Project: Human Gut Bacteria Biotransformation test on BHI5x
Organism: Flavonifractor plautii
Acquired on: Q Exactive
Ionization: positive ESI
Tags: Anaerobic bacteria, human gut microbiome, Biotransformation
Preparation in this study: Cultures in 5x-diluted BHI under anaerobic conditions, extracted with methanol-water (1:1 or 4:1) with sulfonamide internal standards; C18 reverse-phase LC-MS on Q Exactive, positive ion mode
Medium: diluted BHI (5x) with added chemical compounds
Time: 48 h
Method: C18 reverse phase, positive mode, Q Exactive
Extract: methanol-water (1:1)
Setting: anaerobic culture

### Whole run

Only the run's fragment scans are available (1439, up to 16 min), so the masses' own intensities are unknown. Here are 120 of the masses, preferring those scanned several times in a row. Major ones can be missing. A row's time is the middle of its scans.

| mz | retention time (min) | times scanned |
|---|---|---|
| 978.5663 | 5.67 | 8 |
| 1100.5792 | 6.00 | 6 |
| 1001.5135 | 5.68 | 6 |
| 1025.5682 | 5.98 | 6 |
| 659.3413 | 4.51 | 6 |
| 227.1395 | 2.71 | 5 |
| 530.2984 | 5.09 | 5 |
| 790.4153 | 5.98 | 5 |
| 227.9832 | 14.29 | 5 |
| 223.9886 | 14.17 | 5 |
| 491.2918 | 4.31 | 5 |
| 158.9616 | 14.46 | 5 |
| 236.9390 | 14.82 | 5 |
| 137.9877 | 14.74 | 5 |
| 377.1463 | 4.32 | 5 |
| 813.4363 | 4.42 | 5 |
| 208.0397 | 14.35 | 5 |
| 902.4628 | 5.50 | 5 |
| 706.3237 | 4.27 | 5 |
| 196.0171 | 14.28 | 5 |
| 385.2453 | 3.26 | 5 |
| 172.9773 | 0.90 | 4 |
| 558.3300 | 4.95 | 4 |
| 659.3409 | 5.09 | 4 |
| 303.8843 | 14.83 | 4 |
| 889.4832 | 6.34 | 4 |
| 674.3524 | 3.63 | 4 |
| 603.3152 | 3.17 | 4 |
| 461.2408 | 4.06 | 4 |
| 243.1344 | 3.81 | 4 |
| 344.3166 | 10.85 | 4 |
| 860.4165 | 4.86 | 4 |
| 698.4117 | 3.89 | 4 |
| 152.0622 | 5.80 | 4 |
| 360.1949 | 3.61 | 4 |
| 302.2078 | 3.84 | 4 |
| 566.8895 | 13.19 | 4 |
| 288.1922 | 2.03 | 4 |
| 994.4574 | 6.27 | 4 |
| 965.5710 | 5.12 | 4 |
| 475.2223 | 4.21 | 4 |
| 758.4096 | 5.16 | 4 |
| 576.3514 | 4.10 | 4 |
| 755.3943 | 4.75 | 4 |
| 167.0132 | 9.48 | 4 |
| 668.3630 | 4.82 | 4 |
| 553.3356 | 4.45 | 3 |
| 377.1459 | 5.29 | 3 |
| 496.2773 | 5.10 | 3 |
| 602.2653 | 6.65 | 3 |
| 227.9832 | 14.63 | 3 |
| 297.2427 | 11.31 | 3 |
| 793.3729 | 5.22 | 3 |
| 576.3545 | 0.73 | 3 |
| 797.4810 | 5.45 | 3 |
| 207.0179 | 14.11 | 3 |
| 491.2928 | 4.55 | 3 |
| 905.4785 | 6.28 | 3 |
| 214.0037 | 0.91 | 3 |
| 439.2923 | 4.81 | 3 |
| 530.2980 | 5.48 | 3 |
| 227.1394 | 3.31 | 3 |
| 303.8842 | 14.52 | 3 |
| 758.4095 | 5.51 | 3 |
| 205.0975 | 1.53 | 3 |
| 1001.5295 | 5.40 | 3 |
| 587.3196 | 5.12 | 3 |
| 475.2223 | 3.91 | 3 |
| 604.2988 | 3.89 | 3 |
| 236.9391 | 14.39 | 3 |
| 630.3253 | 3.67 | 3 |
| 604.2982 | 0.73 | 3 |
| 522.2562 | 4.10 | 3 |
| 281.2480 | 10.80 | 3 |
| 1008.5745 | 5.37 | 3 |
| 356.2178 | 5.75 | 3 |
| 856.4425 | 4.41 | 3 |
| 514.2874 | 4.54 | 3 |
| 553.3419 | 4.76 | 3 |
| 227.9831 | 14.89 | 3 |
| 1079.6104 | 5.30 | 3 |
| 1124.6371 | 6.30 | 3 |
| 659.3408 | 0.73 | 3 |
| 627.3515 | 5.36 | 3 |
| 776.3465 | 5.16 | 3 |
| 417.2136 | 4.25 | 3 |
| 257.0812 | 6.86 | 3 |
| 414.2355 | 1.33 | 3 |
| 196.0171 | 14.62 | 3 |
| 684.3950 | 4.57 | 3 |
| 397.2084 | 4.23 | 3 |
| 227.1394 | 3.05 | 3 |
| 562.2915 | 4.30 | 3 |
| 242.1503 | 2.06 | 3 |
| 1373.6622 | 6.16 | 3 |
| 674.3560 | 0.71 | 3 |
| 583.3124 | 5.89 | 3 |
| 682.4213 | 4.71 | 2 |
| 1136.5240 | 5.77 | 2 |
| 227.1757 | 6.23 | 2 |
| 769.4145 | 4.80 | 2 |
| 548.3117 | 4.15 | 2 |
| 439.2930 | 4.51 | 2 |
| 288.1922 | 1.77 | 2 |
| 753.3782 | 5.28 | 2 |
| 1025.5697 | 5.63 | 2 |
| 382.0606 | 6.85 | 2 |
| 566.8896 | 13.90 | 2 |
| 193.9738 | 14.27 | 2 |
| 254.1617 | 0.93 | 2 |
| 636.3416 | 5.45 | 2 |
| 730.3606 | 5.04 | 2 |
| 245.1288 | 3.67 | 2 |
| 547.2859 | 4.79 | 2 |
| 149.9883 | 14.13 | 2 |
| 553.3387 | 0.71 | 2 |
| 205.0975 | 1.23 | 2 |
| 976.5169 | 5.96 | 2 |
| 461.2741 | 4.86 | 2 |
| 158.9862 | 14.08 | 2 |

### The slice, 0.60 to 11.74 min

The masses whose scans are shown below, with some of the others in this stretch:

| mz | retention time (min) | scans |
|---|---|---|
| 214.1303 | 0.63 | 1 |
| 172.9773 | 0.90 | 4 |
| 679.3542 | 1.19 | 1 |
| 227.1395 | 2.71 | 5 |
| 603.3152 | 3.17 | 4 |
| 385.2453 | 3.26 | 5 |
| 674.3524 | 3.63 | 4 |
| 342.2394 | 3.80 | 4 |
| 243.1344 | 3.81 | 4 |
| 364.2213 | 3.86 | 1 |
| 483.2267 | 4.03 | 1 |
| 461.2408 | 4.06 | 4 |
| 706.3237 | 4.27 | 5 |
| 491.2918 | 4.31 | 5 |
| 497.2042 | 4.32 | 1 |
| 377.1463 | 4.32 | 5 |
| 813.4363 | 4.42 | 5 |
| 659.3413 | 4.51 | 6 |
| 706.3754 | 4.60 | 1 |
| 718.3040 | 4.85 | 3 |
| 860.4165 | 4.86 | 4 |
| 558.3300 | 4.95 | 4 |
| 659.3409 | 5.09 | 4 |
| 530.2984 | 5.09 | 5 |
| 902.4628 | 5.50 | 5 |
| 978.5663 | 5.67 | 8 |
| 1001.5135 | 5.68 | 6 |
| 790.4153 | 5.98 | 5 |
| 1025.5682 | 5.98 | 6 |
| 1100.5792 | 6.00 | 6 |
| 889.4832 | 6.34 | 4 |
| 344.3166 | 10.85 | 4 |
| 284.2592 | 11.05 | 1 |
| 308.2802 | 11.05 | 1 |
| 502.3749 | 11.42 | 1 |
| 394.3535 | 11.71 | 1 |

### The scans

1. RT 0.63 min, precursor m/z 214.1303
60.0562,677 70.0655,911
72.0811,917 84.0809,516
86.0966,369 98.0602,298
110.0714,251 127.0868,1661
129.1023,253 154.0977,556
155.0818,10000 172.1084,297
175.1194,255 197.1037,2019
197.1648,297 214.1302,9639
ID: C8H16N5O2+; most likely C8H15N5O2 as [M+H]+. No structure assigned. (p = 0.99). Class: Carboxylic acids and derivatives.
Structure candidates for C8H15N5O2 [M+H]+, most likely first: 2-[3-[(2S)-3,6-dioxopiperazin-2-yl]propyl]guanidine, NC(N)=NCCCC1NC(=O)CNC1=O, p=0.40; CNC(=O)C(CCCN=C(N)N)N=C=O, p=0.07; none of these, p=0.53
Assigned peaks: 214.1302 C8H16N5O2+ (precursor); 197.1037 C8H13N4O2+ (loss of NH3); 155.0818 C7H11N2O2+ (loss of CH5N3); 154.0977 C7H12N3O+ (loss of CH4N2O); 127.0868 C6H11N2O+ (loss of C2H5N3O); 84.0809 C5H10N+; 72.0811 C4H10N+; 70.0655 C4H8N+

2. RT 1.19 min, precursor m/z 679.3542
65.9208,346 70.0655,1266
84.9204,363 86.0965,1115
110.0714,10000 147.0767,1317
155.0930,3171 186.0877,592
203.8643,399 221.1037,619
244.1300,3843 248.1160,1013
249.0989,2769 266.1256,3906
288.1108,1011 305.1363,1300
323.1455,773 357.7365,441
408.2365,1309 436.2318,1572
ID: C29H47N10O9+; most likely C29H46N10O9 as [M+H]+. No structure assigned. (p = 0.99). Class: Polypeptides.
Assigned peaks: 436.2318 C19H30N7O5+; 408.2365 C18H30N7O4+; 323.1455 C12H23N2O8+; 305.1363 C13H17N6O3+; 288.1108 C15H16N2O4+•; 266.1256 C11H16N5O3+; 249.0989 C11H13N4O3+; 248.1160 C13H16N2O3+•; 221.1037 C10H13N4O2+; 186.0877 C7H12N3O3+; 155.0930 C6H11N4O+; 147.0767 C5H11N2O3+; 110.0714 C5H8N3+; 86.0965 C5H12N+; 70.0655 C4H8N+

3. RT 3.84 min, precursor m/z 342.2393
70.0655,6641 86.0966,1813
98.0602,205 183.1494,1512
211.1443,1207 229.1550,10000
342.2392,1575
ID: Neutral formula C17H31N3O4 ([M+H]+); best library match diprotin A, SMILES CCC(C)C(N)C(=O)N1CCCC1C(=O)NC(C(=O)O)C(C)CC. Regioisomers cannot be ruled out by MS2. Belongs to Carboxylic acids and derivatives.
Assigned peaks: 342.2392 C17H32N3O4+ (precursor); 229.1550 C11H21N2O3+; 211.1443 C11H19N2O2+; 183.1494 C10H19N2O+; 98.0602 C5H8NO+; 86.0966 C5H12N+; 70.0655 C4H8N+

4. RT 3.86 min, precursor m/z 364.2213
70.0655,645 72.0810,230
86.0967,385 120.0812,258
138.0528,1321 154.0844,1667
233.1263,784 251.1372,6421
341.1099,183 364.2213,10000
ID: Appears at about the same time as scan 3, and the two masses fit one molecule, C17H31N3O4, as [M+H]+ there and [M+Na]+ here. That would make the ion C17H31N3NaO4+.
Structure candidates for C17H31N3O4 [M+Na]+, most likely first: diprotin A, CCC(C)C(N)C(=O)N1CCCC1C(=O)NC(C(=O)O)C(C)CC, p=0.13; none of these, p=0.87
Assigned peaks: 364.2213 C17H31N3NaO4+ (precursor); 251.1372 C11H20N2NaO3+; 233.1263 C11H18N2NaO2+; 154.0844 C6H13NNaO2+; 138.0528 C5H9NNaO2+; 120.0812 C8H10N+; 86.0967 C5H12N+; 70.0655 C4H8N+

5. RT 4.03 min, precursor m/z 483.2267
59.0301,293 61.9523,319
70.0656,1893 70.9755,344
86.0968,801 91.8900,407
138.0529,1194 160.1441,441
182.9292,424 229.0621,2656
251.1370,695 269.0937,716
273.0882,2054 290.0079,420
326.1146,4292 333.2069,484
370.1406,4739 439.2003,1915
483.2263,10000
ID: C20H36N4NaO6S+; most likely C20H36N4O6S as [M+Na]+. No structure assigned. (p = 0.96). Class: Carboxylic acids and derivatives.
Structure candidates for C20H36N4O6S [M+Na]+, most likely first: CSCCC(NC(=O)C(N)C(C)O)C(=O)N1CCCC1C(=O)NC(CC(C)C)C(=O)O (in silico), p=0.06; CCC(C)C(NC(=O)C1CCCN1C(=O)C(CCSC)NC(=O)C(N)C(C)O)C(=O)O (in silico), p=0.05; none of these, p=0.89
Assigned peaks: 483.2263 C20H36N4NaO6S+ (precursor); 370.1406 C14H25N3NaO5S+; 326.1146 C12H21N3NaO4S+; 269.0937 C10H18N2NaO3S+; 251.1370 C11H20N2NaO3+; 160.1441 C7H18N3O+; 138.0529 C5H9NNaO2+; 86.0968 C5H12N+; 70.0656 C4H8N+

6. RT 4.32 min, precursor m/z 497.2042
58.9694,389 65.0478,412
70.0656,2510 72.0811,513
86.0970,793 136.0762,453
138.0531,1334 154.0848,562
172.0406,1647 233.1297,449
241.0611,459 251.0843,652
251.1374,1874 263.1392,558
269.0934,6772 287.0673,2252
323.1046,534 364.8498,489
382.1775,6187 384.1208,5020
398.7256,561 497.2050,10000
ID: C20H34N4NaO7S+; most likely C20H34N4O7S as [M+Na]+. No structure assigned. (p = 0.97).
Structure candidates for C20H34N4O7S [M+Na]+, most likely first: CCC(C)C(NC(=O)C1CCCN1C(=O)C(CCSC)NC(=O)C(N)CC(=O)O)C(=O)O (in silico), p=0.08; CSCCC(NC(=O)C(N)CC(=O)O)C(=O)N1CCCC1C(=O)NC(CC(C)C)C(=O)O (in silico), p=0.06; none of these, p=0.86
Assigned peaks: 497.2050 C20H34N4NaO7S+ (precursor); 384.1208 C14H23N3NaO6S+; 382.1775 C16H29N3NaO4S+; 323.1046 C13H20N2NaO4S+; 287.0673 C9H16N2NaO5S+; 263.1392 C14H19N2O3+; 251.1374 C11H20N2NaO3+; 172.0406 C5H11NNaO2S+; 154.0848 C6H13NNaO2+; 138.0531 C5H9NNaO2+; 136.0762 C8H10NO+; 86.0970 C5H12N+; 72.0811 C4H10N+; 70.0656 C4H8N+

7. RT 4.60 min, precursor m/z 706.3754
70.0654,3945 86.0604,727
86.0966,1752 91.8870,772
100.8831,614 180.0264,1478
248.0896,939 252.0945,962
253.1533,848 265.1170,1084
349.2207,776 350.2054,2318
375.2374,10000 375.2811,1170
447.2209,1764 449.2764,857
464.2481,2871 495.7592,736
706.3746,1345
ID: C31H53N7NaO10+; most likely C31H53N7O10 as [M+Na]+. No structure assigned. (p = 0.91). Class: Carboxylic acids and derivatives. Another ion of the same compound would help confirm this.
Assigned peaks: 706.3746 C31H53N7NaO10+ (precursor); 375.2811 C26H35N2+; 350.2054 C16H29N3NaO4+; 253.1533 C11H22N2NaO3+; 252.0945 C6H14N5O6+; 86.0966 C5H12N+; 86.0604 C4H8NO+; 70.0654 C4H8N+

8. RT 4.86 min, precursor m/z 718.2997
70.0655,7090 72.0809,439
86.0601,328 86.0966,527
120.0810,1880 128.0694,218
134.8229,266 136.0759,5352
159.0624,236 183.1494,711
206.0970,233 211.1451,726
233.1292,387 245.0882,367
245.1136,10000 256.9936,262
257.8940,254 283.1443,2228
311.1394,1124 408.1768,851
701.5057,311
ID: Best formula C36H40FN7O8 as [M+H]+; not identified further.
Assigned peaks: 311.1394 C18H19N2O3+; 283.1443 C17H19N2O2+; 245.1136 C10H17N2O5+; 183.1494 C10H19N2O+; 136.0759 C8H10NO+; 120.0810 C8H10N+; 86.0966 C5H12N+; 72.0809 C4H10N+; 70.0655 C4H8N+

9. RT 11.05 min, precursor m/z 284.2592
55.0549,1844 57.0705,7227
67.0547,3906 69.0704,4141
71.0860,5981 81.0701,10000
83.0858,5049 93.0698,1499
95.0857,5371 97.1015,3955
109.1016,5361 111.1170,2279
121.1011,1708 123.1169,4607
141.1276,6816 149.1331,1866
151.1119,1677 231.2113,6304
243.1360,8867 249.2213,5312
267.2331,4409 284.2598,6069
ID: Ion formula C17H34NO2+; adduct and structure open. (p = 0.99).
Assigned peaks: 284.2598 C17H34NO2+ (precursor); 267.2331 C17H31O2+ (loss of NH3); 249.2213 C17H29O+ (loss of H2O + NH3); 231.2113 C17H27+ (loss of 2 H2O + NH3); 151.1119 C10H15O+; 149.1331 C11H17+; 141.1276 C9H17O+; 123.1169 C9H15+; 121.1011 C9H13+; 111.1170 C8H15+; 109.1016 C8H13+; 97.1015 C7H13+; 95.0857 C7H11+; 93.0698 C7H9+; 83.0858 C6H11+; 81.0701 C6H9+; 71.0860 C5H11+; 69.0704 C5H9+; 67.0547 C5H7+; 57.0705 C4H9+; 55.0549 C4H7+

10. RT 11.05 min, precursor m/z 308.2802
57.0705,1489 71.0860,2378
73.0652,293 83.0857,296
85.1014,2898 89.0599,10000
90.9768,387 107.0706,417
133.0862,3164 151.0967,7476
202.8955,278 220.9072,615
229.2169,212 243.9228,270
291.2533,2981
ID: C16H38NO4+; most likely C16H34O4 as [M+NH4]+. No structure assigned. (p = 0.97). Class: Organooxygen compounds.
Structure candidates for C16H34O4 [M+NH4]+, most likely first: 2-[2-(2-decoxyethoxy)ethoxy]ethanol, CCCCCCCCCCOCCOCCOCCO, p=0.49; 2-[2-[2-(8-methylnonoxy)ethoxy]ethoxy]ethanol, CC(C)CCCCCCCOCCOCCOCCO, p=0.14; 2-[2-[2-(3-methylnonoxy)ethoxy]ethoxy]ethanol, CCCCCCC(C)CCOCCOCCOCCO, p=0.06; 2-[2-[2-(7-methylnonoxy)ethoxy]ethoxy]ethanol, CCC(C)CCCCCCOCCOCCOCCO, p=0.04; none of these, p=0.27
Assigned peaks: 291.2533 C16H35O4+ (loss of NH3); 151.0967 C6H15O4+; 107.0706 C4H11O3+; 85.1014 C6H13+; 71.0860 C5H11+; 57.0705 C4H9+

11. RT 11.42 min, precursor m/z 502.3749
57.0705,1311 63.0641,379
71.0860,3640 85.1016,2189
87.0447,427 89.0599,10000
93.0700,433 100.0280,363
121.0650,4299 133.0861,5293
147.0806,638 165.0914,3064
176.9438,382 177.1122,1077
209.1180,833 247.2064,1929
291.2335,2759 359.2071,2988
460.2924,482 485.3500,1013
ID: Ion formula C27H52NO7+; adduct and structure open. (p = 1.00). Class: Benzene and substituted derivatives.
Assigned peaks: 359.2071 C18H31O7+; 247.2064 C17H27O+; 209.1180 C12H17O3+; 165.0914 C10H13O2+; 147.0806 C10H11O+; 121.0650 C8H9O+; 93.0700 C7H9+; 87.0447 C4H7O2+; 85.1016 C6H13+; 71.0860 C5H11+; 57.0705 C4H9+

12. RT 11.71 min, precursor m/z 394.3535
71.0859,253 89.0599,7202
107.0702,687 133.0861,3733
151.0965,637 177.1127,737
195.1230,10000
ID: C21H48NO5+; most likely C21H44O5 as [M+NH4]+. No structure assigned. (p = 0.98). Class: Organooxygen compounds.
Structure candidates for C21H44O5 [M+NH4]+, most likely first: 2-[2-[2-(2-tridecoxyethoxy)ethoxy]ethoxy]ethanol, CCCCCCCCCCCCCOCCOCCOCCOCCO, p=0.13; 2-[2-[2-(2-tridecan-7-yloxyethoxy)ethoxy]ethoxy]ethanol, CCCCCCC(CCCCCC)OCCOCCOCCOCCO, p=0.06; CCCCCCCCCCCC(C)OCCOCCOCCOCCO (in silico), p=0.04; none of these, p=0.77
Assigned peaks: 195.1230 C8H19O5+; 151.0965 C6H15O4+; 107.0702 C4H11O3+

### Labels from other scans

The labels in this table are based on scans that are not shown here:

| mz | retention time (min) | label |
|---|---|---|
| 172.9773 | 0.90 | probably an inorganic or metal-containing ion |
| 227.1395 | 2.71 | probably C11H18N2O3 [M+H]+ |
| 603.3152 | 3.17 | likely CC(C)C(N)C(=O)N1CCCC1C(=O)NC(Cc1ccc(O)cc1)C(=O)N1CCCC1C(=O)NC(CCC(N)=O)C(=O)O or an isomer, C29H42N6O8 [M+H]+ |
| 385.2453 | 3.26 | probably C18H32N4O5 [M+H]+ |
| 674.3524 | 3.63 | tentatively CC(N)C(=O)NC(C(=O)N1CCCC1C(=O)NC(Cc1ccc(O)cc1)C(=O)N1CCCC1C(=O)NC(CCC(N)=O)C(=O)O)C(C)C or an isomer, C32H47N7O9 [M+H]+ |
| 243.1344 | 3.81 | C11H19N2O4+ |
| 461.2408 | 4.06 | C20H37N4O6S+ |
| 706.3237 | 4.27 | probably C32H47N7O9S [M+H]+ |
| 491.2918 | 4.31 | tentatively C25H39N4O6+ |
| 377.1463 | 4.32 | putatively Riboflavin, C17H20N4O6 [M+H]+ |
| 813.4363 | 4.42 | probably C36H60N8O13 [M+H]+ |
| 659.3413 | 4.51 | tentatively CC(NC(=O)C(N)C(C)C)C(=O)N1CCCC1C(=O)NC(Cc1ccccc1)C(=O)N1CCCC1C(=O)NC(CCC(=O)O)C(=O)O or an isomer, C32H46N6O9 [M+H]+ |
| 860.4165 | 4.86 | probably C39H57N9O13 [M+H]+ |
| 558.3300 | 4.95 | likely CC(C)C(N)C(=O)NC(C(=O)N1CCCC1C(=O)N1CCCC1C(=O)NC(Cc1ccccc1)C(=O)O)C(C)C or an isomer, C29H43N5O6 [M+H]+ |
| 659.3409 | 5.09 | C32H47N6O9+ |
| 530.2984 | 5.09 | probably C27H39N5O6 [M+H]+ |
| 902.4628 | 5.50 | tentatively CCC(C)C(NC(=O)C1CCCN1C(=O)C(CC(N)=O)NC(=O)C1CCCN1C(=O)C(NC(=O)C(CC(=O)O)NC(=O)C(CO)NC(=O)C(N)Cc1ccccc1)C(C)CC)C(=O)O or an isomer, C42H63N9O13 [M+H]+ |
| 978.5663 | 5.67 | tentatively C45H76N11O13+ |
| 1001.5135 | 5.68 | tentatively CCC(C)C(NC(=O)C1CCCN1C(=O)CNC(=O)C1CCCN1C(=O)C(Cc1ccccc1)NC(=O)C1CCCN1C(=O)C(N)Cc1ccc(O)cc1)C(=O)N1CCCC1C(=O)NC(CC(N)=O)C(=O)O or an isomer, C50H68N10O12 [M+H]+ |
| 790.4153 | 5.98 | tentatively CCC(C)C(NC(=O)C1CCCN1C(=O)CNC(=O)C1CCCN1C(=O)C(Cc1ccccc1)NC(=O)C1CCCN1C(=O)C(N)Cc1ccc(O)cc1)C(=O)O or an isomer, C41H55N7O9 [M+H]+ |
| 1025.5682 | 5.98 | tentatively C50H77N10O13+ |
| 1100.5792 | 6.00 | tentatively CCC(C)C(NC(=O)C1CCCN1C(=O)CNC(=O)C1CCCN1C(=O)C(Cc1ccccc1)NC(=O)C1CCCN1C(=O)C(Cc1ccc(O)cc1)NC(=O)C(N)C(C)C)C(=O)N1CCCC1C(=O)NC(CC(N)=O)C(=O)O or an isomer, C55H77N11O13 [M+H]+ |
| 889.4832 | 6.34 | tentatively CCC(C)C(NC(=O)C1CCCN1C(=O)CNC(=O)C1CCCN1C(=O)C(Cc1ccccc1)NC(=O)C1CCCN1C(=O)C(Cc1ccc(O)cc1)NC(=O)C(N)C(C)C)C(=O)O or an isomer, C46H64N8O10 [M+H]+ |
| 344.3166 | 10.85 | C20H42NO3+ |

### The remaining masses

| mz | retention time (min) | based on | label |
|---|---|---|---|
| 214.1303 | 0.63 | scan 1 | probably C8H15N5O2 [M+H]+ |
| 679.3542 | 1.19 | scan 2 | probably C29H46N10O9 [M+H]+ |
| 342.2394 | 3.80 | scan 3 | putatively diprotin A or an isomer, C17H31N3O4 [M+H]+ |
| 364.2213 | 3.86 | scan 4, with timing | probably [M+Na]+ of the molecule that gives 342.2394 (putatively diprotin A or an isomer) |
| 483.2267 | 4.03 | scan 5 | probably C20H36N4O6S [M+Na]+ |
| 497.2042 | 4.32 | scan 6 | probably C20H34N4O7S [M+Na]+ |
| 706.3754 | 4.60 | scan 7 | probably C31H53N7O10 [M+Na]+ |
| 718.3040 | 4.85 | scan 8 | probably C36H40FN7O8 [M+H]+ |
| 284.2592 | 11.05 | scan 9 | C17H34NO2+ |
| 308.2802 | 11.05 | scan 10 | probably C16H34O4 [M+NH4]+ |
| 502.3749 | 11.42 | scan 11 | C27H52NO7+, in a PEG-type series, so probably a contaminant |
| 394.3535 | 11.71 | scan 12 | probably C21H44O5 [M+NH4]+ |

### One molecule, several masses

- At 3.80 min, 2 masses probably come from one molecule, putatively diprotin A or an isomer (C17H31N3O4): 342.2394 [M+H]+ and 364.2213 [M+Na]+.